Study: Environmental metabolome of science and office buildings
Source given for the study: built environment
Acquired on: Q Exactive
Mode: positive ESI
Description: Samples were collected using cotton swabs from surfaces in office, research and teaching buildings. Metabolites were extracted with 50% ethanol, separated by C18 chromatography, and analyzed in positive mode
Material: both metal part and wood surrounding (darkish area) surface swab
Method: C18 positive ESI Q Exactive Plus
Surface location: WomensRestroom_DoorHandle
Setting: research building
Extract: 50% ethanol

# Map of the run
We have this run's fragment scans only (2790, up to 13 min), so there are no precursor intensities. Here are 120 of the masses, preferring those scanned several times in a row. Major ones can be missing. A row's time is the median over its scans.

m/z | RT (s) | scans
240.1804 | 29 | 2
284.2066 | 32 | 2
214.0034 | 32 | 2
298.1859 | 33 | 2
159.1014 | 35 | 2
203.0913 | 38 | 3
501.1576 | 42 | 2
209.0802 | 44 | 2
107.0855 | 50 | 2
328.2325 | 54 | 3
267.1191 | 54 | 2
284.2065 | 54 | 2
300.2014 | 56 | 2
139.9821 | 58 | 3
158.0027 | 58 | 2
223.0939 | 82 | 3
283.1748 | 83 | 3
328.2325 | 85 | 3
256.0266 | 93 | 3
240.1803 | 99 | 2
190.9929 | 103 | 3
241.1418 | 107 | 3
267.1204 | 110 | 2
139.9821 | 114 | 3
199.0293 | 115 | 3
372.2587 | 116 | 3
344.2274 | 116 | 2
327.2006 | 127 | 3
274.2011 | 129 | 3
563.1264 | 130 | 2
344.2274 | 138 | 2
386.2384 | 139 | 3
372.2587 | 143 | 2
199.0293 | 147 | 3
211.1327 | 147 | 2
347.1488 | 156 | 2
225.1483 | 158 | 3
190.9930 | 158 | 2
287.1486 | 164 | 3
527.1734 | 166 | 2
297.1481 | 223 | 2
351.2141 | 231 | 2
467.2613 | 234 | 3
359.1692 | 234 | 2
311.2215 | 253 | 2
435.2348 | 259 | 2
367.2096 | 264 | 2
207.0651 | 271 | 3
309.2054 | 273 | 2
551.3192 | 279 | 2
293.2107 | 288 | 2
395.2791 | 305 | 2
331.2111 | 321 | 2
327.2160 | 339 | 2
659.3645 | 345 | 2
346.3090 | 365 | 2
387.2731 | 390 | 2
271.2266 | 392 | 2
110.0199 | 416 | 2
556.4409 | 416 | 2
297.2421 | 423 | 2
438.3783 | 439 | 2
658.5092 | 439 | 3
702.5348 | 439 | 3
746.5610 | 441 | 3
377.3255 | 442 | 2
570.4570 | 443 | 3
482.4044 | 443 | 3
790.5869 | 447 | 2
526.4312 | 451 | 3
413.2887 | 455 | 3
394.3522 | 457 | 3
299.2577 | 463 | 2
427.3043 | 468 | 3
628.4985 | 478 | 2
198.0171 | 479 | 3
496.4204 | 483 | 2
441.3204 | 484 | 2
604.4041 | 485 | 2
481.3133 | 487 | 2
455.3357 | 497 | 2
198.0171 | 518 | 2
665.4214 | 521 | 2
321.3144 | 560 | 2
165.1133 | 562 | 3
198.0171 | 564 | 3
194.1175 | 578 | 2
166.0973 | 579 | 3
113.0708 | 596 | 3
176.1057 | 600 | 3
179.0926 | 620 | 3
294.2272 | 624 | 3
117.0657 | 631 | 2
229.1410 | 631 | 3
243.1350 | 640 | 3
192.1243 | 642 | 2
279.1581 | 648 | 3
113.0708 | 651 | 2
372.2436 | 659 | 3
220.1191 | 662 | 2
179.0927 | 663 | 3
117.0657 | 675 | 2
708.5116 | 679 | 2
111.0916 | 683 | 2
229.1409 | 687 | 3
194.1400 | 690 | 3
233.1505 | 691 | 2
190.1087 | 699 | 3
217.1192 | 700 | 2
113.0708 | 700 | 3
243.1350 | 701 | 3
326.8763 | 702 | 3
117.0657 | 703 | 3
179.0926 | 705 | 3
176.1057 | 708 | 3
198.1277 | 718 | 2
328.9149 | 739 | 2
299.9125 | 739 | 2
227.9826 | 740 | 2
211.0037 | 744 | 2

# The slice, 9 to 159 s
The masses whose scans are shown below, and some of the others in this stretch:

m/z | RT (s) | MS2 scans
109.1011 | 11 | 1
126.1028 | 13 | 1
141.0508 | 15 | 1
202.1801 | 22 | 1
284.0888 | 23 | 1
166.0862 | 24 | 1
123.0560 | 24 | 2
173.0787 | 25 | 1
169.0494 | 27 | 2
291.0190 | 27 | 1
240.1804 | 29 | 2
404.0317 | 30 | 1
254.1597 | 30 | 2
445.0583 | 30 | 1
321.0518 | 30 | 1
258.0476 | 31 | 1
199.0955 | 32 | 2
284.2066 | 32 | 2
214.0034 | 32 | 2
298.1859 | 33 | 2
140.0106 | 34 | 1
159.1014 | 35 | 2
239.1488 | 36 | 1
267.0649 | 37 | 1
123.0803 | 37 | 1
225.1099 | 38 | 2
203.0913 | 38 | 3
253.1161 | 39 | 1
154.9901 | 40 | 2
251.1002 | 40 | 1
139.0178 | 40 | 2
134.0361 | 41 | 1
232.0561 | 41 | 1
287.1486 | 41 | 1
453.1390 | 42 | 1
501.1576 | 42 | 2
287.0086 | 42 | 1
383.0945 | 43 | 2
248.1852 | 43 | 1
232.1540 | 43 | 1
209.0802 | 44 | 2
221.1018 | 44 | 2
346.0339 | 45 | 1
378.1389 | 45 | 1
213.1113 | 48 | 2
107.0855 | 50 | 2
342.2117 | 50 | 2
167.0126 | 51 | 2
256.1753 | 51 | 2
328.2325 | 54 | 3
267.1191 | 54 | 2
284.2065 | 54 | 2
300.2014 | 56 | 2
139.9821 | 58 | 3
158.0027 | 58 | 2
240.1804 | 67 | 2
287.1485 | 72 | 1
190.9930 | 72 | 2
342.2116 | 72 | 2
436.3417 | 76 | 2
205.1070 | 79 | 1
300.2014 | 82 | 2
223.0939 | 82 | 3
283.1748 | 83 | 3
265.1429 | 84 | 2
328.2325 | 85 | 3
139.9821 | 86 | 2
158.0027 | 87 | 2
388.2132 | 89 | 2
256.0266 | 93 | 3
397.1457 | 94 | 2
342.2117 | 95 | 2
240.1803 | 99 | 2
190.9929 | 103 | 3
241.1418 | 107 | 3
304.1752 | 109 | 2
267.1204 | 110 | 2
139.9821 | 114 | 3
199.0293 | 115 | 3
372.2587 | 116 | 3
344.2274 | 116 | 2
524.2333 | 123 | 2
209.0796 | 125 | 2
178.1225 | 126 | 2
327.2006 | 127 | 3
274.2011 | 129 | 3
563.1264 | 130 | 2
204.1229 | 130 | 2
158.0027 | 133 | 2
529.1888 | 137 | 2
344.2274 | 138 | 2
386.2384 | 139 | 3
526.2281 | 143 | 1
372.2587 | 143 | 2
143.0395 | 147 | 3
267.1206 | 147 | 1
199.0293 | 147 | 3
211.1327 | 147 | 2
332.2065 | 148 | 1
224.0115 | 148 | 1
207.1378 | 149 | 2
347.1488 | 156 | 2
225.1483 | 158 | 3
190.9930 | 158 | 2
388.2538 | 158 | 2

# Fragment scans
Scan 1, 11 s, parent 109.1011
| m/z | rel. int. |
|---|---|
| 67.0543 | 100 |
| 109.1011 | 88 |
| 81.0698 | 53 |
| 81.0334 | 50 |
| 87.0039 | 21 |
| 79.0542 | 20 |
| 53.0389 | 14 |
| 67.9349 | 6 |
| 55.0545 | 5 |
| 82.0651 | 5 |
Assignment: Composition C8H13+; not identified further. This scan alone may not settle the call.
Peak assignments:
53.0389 C4H5+ loss of C4H8
55.0545 C4H7+ loss of C4H6
67.0543 C5H7+ loss of C3H6
79.0542 C6H7+ loss of C2H6
81.0698 C6H9+ loss of C2H4
109.1011 C8H13+ (precursor)

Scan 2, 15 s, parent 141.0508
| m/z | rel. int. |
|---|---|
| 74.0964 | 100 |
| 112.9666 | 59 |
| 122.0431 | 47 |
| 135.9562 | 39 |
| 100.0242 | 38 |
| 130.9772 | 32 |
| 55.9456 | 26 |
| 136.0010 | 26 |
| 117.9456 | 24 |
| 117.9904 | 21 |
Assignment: No confident formula. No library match.

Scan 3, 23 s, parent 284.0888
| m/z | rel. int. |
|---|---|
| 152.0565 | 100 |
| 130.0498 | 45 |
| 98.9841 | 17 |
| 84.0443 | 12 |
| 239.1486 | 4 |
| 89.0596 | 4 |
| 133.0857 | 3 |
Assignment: By mass alone: 130.0498 C5H8NO3+, 84.0443 C4H6NO+. No confident formula. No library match.

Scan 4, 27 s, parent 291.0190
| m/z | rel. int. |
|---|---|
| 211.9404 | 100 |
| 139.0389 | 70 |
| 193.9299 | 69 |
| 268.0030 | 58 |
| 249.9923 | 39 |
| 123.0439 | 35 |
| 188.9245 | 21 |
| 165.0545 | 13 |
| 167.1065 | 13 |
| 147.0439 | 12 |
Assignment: No confident formula. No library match.

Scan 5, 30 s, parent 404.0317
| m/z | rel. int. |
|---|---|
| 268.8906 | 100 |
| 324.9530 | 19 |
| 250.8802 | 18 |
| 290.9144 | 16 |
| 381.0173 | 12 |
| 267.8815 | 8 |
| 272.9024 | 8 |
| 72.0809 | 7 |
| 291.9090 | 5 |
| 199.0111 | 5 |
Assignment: Reads as inorganic or metal-containing ion.

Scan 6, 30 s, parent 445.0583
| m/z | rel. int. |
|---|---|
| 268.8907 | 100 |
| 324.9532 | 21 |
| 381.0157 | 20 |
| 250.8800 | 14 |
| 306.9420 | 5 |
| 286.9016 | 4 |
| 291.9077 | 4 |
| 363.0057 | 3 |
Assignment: Reads as inorganic or metal-containing ion.

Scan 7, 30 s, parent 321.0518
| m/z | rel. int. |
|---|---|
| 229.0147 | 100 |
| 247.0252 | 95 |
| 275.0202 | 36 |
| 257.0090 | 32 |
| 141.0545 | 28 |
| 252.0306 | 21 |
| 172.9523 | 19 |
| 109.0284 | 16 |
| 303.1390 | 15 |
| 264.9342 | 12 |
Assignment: By mass alone: 141.0545 C7H9O3+, 109.0284 C6H5O2+. No confident formula. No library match.

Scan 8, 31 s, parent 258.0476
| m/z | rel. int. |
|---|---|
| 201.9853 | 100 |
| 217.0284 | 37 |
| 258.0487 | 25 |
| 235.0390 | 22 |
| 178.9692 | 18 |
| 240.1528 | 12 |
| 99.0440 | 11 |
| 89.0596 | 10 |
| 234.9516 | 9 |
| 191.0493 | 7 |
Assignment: Precursor loses C4H8 to 201.9853. By mass alone: 99.0440 C5H7O2+. No confident formula. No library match.

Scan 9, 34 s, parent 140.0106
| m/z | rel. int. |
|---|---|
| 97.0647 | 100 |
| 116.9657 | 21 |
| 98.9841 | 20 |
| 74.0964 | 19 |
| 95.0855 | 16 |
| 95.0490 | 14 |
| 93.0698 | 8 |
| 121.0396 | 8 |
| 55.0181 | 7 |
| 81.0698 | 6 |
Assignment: No confident formula. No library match.

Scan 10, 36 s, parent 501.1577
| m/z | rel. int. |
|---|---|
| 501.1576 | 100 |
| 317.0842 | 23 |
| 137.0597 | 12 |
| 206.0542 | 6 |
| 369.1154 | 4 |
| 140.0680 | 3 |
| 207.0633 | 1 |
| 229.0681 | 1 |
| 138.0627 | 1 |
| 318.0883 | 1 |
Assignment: [M+Na]+ of C20H30O13; a weak lead is COc1cc(OC)c(OC2OC(COC3OCC(O)(CO)C3O)C(O)C(O)C2O)c(OC)c1 or something close to it.
Peak assignments:
137.0597 C8H9O2+
206.0542 C9H11NaO4+•
207.0633 C9H12NaO4+
229.0681 C8H14NaO6+
317.0842 C11H18NaO9+
369.1154 C15H22NaO9+
501.1576 C20H30NaO13+ (precursor)

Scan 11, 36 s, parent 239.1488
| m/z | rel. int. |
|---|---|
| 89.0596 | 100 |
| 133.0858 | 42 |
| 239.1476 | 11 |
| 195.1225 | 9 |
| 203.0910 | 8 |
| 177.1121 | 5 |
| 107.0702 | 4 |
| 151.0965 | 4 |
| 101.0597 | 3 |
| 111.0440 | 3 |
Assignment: Likely pentaethylene glycol, OCCOCCOCCOCCOCCO (C10H22O6, [M+H]+). Likely class: Organooxygen compounds.
Peak assignments:
89.0596 C4H9O2+
107.0702 C4H11O3+
133.0858 C6H13O3+
177.1121 C8H17O4+ loss of C2H6O2
195.1225 C8H19O5+ loss of C2H4O
239.1476 C10H23O6+ (precursor)
Candidates for C10H22O6 [M+H]+, with the chance of each:
pentaethylene glycol, OCCOCCOCCOCCOCCO (0.88)
other (0.12)

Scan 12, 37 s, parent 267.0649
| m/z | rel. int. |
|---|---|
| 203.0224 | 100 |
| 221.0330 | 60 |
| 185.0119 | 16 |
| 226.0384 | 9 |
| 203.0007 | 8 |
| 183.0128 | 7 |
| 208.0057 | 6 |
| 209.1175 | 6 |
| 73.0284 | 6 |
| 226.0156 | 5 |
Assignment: By mass alone: 73.0284 C3H5O2+. No confident formula. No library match.

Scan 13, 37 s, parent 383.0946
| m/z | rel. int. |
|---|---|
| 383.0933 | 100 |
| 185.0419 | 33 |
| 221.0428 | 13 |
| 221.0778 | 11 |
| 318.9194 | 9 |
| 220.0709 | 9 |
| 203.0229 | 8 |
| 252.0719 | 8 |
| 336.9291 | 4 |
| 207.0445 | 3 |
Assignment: Best ion formula, uncertain: C15H20NaO10+. This scan alone may not settle the call.
Peak assignments:
185.0419 C6H10NaO5+
220.0709 C10H13NaO4+•
221.0428 C9H10NaO5+
221.0778 C10H14NaO4+
383.0933 C15H20NaO10+ (precursor)
Candidates for C15H20O10 [M+Na]+, with the chance of each:
Glucosyringic acid, COc1cc(C(=O)O)cc(OC)c1OC1OC(CO)C(O)C(O)C1O (0.04)
Benzoic acid + 1O, 2MeO, O-Hex, COc1cc(C(=O)OC2OC(CO)C(O)C(O)C2O)cc(OC)c1O (0.03)
COc1cc(C(=O)OC2C(O)C(O)C(O)C(O)C2O)cc(OC)c1O (0.03)
other (0.90)

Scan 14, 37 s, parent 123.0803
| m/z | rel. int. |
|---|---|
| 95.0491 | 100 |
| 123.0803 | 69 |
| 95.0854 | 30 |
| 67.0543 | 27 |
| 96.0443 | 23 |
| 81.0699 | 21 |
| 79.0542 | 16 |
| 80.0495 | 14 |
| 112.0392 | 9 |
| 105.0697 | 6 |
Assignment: Likely formula C8H10O ([M+H]+, ion C8H11O+).
Peak assignments:
67.0543 C5H7+ loss of C3H4O
79.0542 C6H7+ loss of C2H4O
81.0699 C6H9+ loss of C2H2O
95.0491 C6H7O+ loss of C2H4
95.0854 C7H11+ loss of CO
105.0697 C8H9+ loss of H2O
123.0803 C8H11O+ (precursor)

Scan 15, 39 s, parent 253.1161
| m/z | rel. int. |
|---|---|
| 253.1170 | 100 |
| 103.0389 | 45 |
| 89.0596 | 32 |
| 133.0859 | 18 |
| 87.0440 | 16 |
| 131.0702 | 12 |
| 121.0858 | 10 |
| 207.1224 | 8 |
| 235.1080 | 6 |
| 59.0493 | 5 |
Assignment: By mass alone: 133.0859 C6H13O3+, 131.0702 C6H11O3+, 121.0858 C5H13O3+, 103.0389 C4H7O3+, 89.0596 C4H9O2+, 87.0440 C4H7O2+, 59.0493 C3H7O+. Possible markers: 133.0859 (polyethylene glycol unit), 89.0596 (polyethylene glycol unit). No confident formula. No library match.

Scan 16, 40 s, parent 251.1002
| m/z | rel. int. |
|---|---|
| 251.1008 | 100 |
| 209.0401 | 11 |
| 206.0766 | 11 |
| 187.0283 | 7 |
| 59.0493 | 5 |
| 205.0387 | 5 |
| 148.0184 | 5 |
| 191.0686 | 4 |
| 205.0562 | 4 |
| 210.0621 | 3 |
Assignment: Composition C10H16N2NaO4+; not identified further. This ion alone may not settle the call.

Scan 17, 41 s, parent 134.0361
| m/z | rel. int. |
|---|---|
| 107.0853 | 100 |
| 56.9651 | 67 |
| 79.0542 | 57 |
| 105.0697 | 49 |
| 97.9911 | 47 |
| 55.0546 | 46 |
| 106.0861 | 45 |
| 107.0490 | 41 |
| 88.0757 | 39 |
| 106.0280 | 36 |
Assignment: By mass alone: 55.0546 C4H7+. No confident formula. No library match.

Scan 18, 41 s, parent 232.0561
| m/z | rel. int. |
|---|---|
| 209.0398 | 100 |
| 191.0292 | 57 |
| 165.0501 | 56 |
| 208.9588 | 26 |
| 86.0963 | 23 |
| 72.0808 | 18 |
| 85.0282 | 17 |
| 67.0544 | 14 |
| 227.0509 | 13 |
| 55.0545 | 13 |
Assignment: By mass alone: 85.0282 C4H5O2+, 72.0808 C4H10N+. No confident formula. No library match.

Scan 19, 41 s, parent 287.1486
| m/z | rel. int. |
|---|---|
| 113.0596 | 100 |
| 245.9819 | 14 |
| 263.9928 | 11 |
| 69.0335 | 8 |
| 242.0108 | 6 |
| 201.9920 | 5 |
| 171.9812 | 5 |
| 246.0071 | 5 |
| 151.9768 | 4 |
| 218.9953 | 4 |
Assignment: Likely formula C14H22O6 ([M+H]+, ion C14H23O6+).
Peak assignments:
69.0335 C4H5O+
113.0596 C6H9O2+
Candidates for C14H22O6 [M+H]+, with the chance of each:
C=C(C)C(=O)OCCOCCOCCOC(=O)C(=C)C (0.44)
other (0.56)

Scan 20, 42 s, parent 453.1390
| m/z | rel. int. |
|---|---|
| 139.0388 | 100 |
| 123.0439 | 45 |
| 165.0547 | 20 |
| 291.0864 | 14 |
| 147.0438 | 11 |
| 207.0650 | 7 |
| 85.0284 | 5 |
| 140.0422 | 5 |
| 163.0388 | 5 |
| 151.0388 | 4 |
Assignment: [M+H]+ of C21H24O11; a weak lead is Catechin 7-O-glucopyranoside, OCC1OC(Oc2cc(O)c3c(c2)OC(c2ccc(O)c(O)c2)C(O)C3)C(O)C(O)C1O or something close to it. Likely class: Flavonoids.
Peak assignments:
85.0284 C4H5O2+
123.0439 C7H7O2+
139.0388 C7H7O3+
147.0438 C9H7O2+
151.0388 C8H7O3+
163.0388 C9H7O3+
165.0547 C9H9O3+
207.0650 C11H11O4+
291.0864 C15H15O6+

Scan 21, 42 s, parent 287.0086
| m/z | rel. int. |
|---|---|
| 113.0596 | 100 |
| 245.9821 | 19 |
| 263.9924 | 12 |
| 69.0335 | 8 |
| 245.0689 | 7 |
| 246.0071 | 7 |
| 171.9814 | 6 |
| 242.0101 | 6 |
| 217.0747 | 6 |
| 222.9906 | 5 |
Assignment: Probably not a sample metabolite as such: iron adduct ion, FeC6H16N2O5Cl+.

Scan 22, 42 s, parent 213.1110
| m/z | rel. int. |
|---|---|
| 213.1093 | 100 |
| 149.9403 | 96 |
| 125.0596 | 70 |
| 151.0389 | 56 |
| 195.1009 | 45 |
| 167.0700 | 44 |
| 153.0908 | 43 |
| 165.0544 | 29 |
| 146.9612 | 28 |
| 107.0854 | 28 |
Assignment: Precursor loses H2O to 195.1009, C2H6O to 167.0700, C2H4O2 to 153.0908. By mass alone: 153.0908 C9H13O2+, 125.0596 C7H9O2+, 107.0854 C8H11+. No confident formula. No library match.

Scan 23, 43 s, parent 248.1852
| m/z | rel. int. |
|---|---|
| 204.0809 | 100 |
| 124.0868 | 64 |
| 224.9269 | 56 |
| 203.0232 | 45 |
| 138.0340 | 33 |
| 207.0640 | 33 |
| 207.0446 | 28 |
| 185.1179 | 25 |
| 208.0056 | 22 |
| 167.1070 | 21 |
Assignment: Best ion formula, uncertain: C12H26NO4+. Some main peaks are unassigned, so the spectrum may be mixed.

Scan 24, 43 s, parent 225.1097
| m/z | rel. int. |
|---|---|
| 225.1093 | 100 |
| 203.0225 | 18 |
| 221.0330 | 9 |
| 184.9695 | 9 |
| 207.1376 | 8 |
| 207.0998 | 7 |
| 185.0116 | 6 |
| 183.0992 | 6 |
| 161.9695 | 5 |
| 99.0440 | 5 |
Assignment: Best ion formula, uncertain: C10H18NaO4+. This scan alone may not settle the call.

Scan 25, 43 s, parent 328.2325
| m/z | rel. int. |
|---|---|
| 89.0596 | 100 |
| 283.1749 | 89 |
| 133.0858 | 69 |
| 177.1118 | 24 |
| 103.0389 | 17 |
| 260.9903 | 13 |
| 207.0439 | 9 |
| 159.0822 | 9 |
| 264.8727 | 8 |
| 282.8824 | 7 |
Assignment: [M+NH4]+ of C14H30O7; best candidate, uncertain: CCOCCOCCOCCOCCOCCOCCO. Likely class: Organooxygen compounds.
Peak assignments:
89.0596 C4H9O2+
103.0389 C4H7O3+
133.0858 C6H13O3+
177.1118 C8H17O4+
283.1749 C12H27O7+ loss of C2H7N
Candidates for C14H30O7 [M+NH4]+, with the chance of each:
CCOCCOCCOCCOCCOCCOCCO (0.59)
other (0.41)

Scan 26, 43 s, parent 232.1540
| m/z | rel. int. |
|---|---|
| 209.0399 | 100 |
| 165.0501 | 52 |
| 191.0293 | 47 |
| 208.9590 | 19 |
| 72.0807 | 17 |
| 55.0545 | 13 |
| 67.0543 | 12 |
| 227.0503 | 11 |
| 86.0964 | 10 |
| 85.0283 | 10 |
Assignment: Composition C11H22NO4+; not identified further. This scan alone may not settle the call. Some main peaks are unassigned, so the spectrum may be mixed.

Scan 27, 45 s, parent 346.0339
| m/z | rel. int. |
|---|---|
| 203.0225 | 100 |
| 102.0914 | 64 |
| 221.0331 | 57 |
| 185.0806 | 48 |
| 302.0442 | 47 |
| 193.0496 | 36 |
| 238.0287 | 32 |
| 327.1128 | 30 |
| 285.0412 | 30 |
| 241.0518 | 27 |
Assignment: Reads as metal adduct ion.

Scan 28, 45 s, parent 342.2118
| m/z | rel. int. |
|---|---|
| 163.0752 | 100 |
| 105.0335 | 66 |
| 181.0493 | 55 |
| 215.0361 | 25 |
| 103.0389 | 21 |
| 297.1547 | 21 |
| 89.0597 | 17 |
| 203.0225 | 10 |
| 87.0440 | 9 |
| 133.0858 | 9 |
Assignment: Likely formula C14H28O8 ([M+NH4]+, ion C14H32NO8+). This scan alone may not settle the call.
Peak assignments:
87.0440 C4H7O2+
89.0597 C4H9O2+
103.0389 C4H7O3+
105.0335 C7H5O+
133.0858 C6H13O3+
163.0752 C10H11O2+
181.0493 C9H9O4+
297.1547 C12H25O8+ loss of C2H7N
Candidates for C14H28O8 [M+NH4]+, with the chance of each:
CCOC(=O)COCCOCCOCCOCCOCCO (0.10)
other (0.90)

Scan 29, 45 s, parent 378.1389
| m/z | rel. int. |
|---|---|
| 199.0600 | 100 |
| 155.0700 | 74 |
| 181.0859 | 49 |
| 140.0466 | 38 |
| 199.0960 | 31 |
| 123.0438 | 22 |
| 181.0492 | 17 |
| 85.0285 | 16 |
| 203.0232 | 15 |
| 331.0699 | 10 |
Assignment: Glucosyringic acid, COc1cc(C(=O)O)cc(OC)c1OC1OC(CO)C(O)C(O)C1O or a close isomer (C15H20O10, [M+NH4]+). Likely class: Tannins.
Peak assignments:
85.0285 C4H5O2+
123.0438 C7H7O2+
140.0466 C7H8O3+•
155.0700 C8H11O3+
181.0492 C9H9O4+
181.0859 C10H13O3+
199.0600 C9H11O5+
199.0960 C10H15O4+
Candidates for C15H20O10 [M+NH4]+, with the chance of each:
Glucosyringic acid, COc1cc(C(=O)O)cc(OC)c1OC1OC(CO)C(O)C(O)C1O (0.35)
Benzoic acid + 1O, 2MeO, O-Hex, COc1cc(C(=O)OC2OC(CO)C(O)C(O)C2O)cc(OC)c1O (0.18)
other (0.47)

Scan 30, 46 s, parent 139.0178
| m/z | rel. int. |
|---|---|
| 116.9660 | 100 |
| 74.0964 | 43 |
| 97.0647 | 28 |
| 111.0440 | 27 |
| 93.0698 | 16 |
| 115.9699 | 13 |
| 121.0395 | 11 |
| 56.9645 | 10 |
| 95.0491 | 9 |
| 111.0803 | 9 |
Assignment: No confident formula. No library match.

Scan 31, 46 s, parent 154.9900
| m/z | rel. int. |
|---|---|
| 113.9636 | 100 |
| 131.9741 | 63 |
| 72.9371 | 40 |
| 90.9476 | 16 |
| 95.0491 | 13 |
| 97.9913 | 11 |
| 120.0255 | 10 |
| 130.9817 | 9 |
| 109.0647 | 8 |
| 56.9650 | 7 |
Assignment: Reads as inorganic or metal-containing ion.

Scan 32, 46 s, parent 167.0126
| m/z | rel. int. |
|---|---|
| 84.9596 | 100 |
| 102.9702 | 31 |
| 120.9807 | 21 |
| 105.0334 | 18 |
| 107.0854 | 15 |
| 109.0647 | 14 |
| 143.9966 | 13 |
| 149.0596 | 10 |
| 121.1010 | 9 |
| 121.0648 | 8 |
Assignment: Reads as inorganic or metal-containing ion. This scan alone may not settle the call.

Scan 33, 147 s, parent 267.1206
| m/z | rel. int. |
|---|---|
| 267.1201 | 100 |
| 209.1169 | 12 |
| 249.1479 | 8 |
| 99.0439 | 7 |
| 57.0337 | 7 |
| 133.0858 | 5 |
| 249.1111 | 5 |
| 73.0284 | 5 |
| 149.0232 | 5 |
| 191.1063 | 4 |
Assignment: Likely formula C12H20O5 ([M+Na]+, ion C12H20NaO5+).
Peak assignments:
57.0337 C3H5O+
73.0284 C3H5O2+
99.0439 C5H7O2+
133.0858 C6H13O3+
191.1063 C12H15O2+
209.1169 C12H17O3+
267.1201 C12H20NaO5+ (precursor)

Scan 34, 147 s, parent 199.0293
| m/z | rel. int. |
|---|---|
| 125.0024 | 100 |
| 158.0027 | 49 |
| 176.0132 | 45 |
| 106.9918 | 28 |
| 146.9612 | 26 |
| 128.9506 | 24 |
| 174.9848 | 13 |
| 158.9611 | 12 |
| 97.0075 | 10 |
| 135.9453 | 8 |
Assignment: No confident formula. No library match.

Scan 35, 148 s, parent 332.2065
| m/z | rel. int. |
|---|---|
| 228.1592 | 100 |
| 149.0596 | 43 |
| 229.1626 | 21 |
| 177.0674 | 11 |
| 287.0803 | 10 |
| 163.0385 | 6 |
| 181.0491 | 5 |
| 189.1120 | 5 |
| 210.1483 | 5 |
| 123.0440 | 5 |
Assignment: Best ion formula, uncertain: C16H30NO6+. This scan alone may not settle the call.
Peak assignments:
123.0440 C7H7O2+
149.0596 C9H9O2+
163.0385 C9H7O3+
181.0491 C9H9O4+
189.1120 C9H17O4+
210.1483 C12H20NO2+
228.1592 C12H22NO3+

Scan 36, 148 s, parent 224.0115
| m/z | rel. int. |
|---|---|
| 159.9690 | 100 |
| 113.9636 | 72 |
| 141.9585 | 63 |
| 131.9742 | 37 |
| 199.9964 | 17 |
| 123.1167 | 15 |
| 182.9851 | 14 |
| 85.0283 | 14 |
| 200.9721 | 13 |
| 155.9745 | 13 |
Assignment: Probably not a sample metabolite as such: iron adduct ion, FeC7H10N3O2+.

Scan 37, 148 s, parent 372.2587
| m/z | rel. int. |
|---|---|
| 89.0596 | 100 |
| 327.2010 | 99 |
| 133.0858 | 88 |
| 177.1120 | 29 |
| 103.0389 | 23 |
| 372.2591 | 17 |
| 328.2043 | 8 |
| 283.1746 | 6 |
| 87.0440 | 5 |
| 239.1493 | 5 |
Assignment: Likely formula C16H34O8 ([M+NH4]+, ion C16H38NO8+). Likely class: Organooxygen compounds.
Peak assignments:
87.0440 C4H7O2+
89.0596 C4H9O2+
103.0389 C4H7O3+
133.0858 C6H13O3+
177.1120 C8H17O4+
239.1493 C10H23O6+
283.1746 C12H27O7+ loss of C4H11NO
327.2010 C14H31O8+ loss of C2H7N
372.2591 C16H38NO8+ (precursor)

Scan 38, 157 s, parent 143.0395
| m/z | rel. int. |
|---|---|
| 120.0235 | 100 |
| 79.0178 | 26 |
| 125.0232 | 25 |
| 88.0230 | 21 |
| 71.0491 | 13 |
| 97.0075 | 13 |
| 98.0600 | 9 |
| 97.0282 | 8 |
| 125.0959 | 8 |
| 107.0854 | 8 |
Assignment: By mass alone: 98.0600 C5H8NO+, 71.0491 C4H7O+. No confident formula. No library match.

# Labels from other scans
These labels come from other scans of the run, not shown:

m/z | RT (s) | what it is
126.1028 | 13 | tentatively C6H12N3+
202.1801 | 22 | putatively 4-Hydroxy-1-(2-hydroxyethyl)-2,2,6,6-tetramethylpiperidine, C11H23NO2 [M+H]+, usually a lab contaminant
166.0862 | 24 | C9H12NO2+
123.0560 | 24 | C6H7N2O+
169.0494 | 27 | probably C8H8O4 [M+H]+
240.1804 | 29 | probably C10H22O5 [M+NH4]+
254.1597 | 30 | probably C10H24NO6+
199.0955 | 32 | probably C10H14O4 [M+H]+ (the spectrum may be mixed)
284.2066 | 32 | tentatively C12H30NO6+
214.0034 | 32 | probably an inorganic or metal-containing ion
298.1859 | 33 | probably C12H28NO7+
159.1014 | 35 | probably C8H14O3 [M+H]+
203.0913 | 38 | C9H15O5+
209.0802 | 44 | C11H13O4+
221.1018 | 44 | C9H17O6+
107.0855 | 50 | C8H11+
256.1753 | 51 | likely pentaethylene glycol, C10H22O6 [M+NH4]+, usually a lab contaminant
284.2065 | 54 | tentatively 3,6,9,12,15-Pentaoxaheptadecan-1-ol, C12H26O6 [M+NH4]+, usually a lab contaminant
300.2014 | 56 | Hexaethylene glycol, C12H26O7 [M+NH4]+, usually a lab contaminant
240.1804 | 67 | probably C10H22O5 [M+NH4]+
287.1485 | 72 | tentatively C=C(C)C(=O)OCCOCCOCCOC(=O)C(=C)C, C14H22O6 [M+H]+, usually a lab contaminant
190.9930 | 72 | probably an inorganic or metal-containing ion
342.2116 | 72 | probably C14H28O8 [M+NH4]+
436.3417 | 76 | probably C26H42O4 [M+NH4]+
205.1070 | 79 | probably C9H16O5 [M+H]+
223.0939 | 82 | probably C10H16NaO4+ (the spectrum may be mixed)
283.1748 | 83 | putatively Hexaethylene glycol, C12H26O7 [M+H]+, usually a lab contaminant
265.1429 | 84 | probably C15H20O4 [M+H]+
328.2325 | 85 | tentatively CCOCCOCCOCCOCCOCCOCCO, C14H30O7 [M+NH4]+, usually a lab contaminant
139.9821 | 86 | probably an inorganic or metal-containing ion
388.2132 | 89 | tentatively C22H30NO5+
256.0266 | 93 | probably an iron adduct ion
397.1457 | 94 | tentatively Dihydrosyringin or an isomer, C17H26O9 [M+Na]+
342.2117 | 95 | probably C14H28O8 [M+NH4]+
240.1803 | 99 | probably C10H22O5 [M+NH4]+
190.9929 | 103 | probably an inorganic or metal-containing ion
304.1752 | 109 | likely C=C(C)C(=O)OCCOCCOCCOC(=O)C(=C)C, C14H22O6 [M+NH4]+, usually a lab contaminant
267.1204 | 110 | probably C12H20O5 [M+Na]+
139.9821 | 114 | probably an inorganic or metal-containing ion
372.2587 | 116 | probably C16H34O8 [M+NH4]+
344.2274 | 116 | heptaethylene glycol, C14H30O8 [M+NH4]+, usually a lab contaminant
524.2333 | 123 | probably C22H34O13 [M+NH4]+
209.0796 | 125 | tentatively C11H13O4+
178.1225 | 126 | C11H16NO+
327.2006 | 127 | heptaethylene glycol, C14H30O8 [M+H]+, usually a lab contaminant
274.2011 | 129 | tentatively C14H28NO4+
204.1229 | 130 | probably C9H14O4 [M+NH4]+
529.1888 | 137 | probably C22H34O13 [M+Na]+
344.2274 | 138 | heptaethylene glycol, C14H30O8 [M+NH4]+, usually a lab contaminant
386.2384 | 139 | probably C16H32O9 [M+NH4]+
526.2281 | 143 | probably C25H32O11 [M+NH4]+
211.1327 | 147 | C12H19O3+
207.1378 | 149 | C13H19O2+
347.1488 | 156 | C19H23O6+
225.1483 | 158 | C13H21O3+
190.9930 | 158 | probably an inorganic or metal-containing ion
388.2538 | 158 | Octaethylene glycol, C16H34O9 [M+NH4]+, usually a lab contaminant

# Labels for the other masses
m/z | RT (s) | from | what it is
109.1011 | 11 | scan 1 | probably C8H13+
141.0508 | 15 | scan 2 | unknown
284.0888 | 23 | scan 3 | unknown
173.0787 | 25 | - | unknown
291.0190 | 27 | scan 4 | unknown
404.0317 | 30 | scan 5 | probably an inorganic or metal-containing ion
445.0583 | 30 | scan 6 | probably an inorganic or metal-containing ion
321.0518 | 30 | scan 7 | unknown
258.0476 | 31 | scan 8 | unknown
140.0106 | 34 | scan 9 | unknown
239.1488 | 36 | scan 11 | likely pentaethylene glycol, C10H22O6 [M+H]+, usually a lab contaminant
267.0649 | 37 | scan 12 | unknown
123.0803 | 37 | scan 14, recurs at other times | probably C8H10O [M+H]+ (perhaps background, or a peak's tail)
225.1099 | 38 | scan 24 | tentatively C10H18NaO4+
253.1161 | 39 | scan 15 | unknown
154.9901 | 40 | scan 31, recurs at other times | probably an inorganic or metal-containing ion (perhaps background, or a peak's tail)
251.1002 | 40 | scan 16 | probably C10H16N2NaO4+
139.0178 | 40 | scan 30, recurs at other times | unknown (perhaps background, or a peak's tail)
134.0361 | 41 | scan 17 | unknown
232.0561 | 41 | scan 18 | unknown
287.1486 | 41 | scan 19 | probably C14H22O6 [M+H]+
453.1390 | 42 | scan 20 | tentatively Catechin 7-O-glucopyranoside or an isomer, C21H24O11 [M+H]+
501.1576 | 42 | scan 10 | tentatively COc1cc(OC)c(OC2OC(COC3OCC(O)(CO)C3O)C(O)C(O)C2O)c(OC)c1 or an isomer, C20H30O13 [M+Na]+
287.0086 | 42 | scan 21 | probably an iron adduct ion
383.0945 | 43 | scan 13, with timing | probably [M+Na]+ of the molecule that gives 378.1389 (Glucosyringic acid or an isomer)
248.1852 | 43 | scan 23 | tentatively C12H26NO4+ (the spectrum may be mixed)
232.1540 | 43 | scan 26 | probably C11H22NO4+ (the spectrum may be mixed)
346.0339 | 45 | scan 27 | probably a metal adduct ion
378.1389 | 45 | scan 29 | Glucosyringic acid or an isomer, C15H20O10 [M+NH4]+
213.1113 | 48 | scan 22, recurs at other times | unknown (perhaps background, or a peak's tail)
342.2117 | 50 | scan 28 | probably C14H28O8 [M+NH4]+
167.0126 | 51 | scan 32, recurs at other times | probably an inorganic or metal-containing ion (perhaps background, or a peak's tail)
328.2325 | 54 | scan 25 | tentatively CCOCCOCCOCCOCCOCCOCCO, C14H30O7 [M+NH4]+, usually a lab contaminant
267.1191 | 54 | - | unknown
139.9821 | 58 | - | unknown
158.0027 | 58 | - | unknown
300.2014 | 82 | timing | probably [M+NH4]+ of the molecule that gives 283.1748 (putatively Hexaethylene glycol), usually a lab contaminant
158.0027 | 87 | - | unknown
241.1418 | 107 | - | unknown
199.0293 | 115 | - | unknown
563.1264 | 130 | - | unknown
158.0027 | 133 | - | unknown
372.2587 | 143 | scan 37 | probably C16H34O8 [M+NH4]+, in a PEG-type series, so probably a contaminant
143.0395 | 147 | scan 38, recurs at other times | unknown (perhaps background, or a peak's tail)
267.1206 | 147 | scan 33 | probably C12H20O5 [M+Na]+
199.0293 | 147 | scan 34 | unknown
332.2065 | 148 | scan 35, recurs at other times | tentatively C16H30NO6+ (perhaps background, or a peak's tail)
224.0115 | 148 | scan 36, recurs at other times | probably an iron adduct ion (perhaps background, or a peak's tail)

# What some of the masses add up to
- At 45 s, 2 masses probably come from one molecule, Glucosyringic acid or an isomer (C15H20O10): 378.1389 [M+NH4]+ and 383.0945 [M+Na]+.
- At 83 s, 2 masses probably come from one molecule, putatively Hexaethylene glycol (C12H26O7), usually a lab contaminant: 283.1748 [M+H]+ and 300.2014 [M+NH4]+.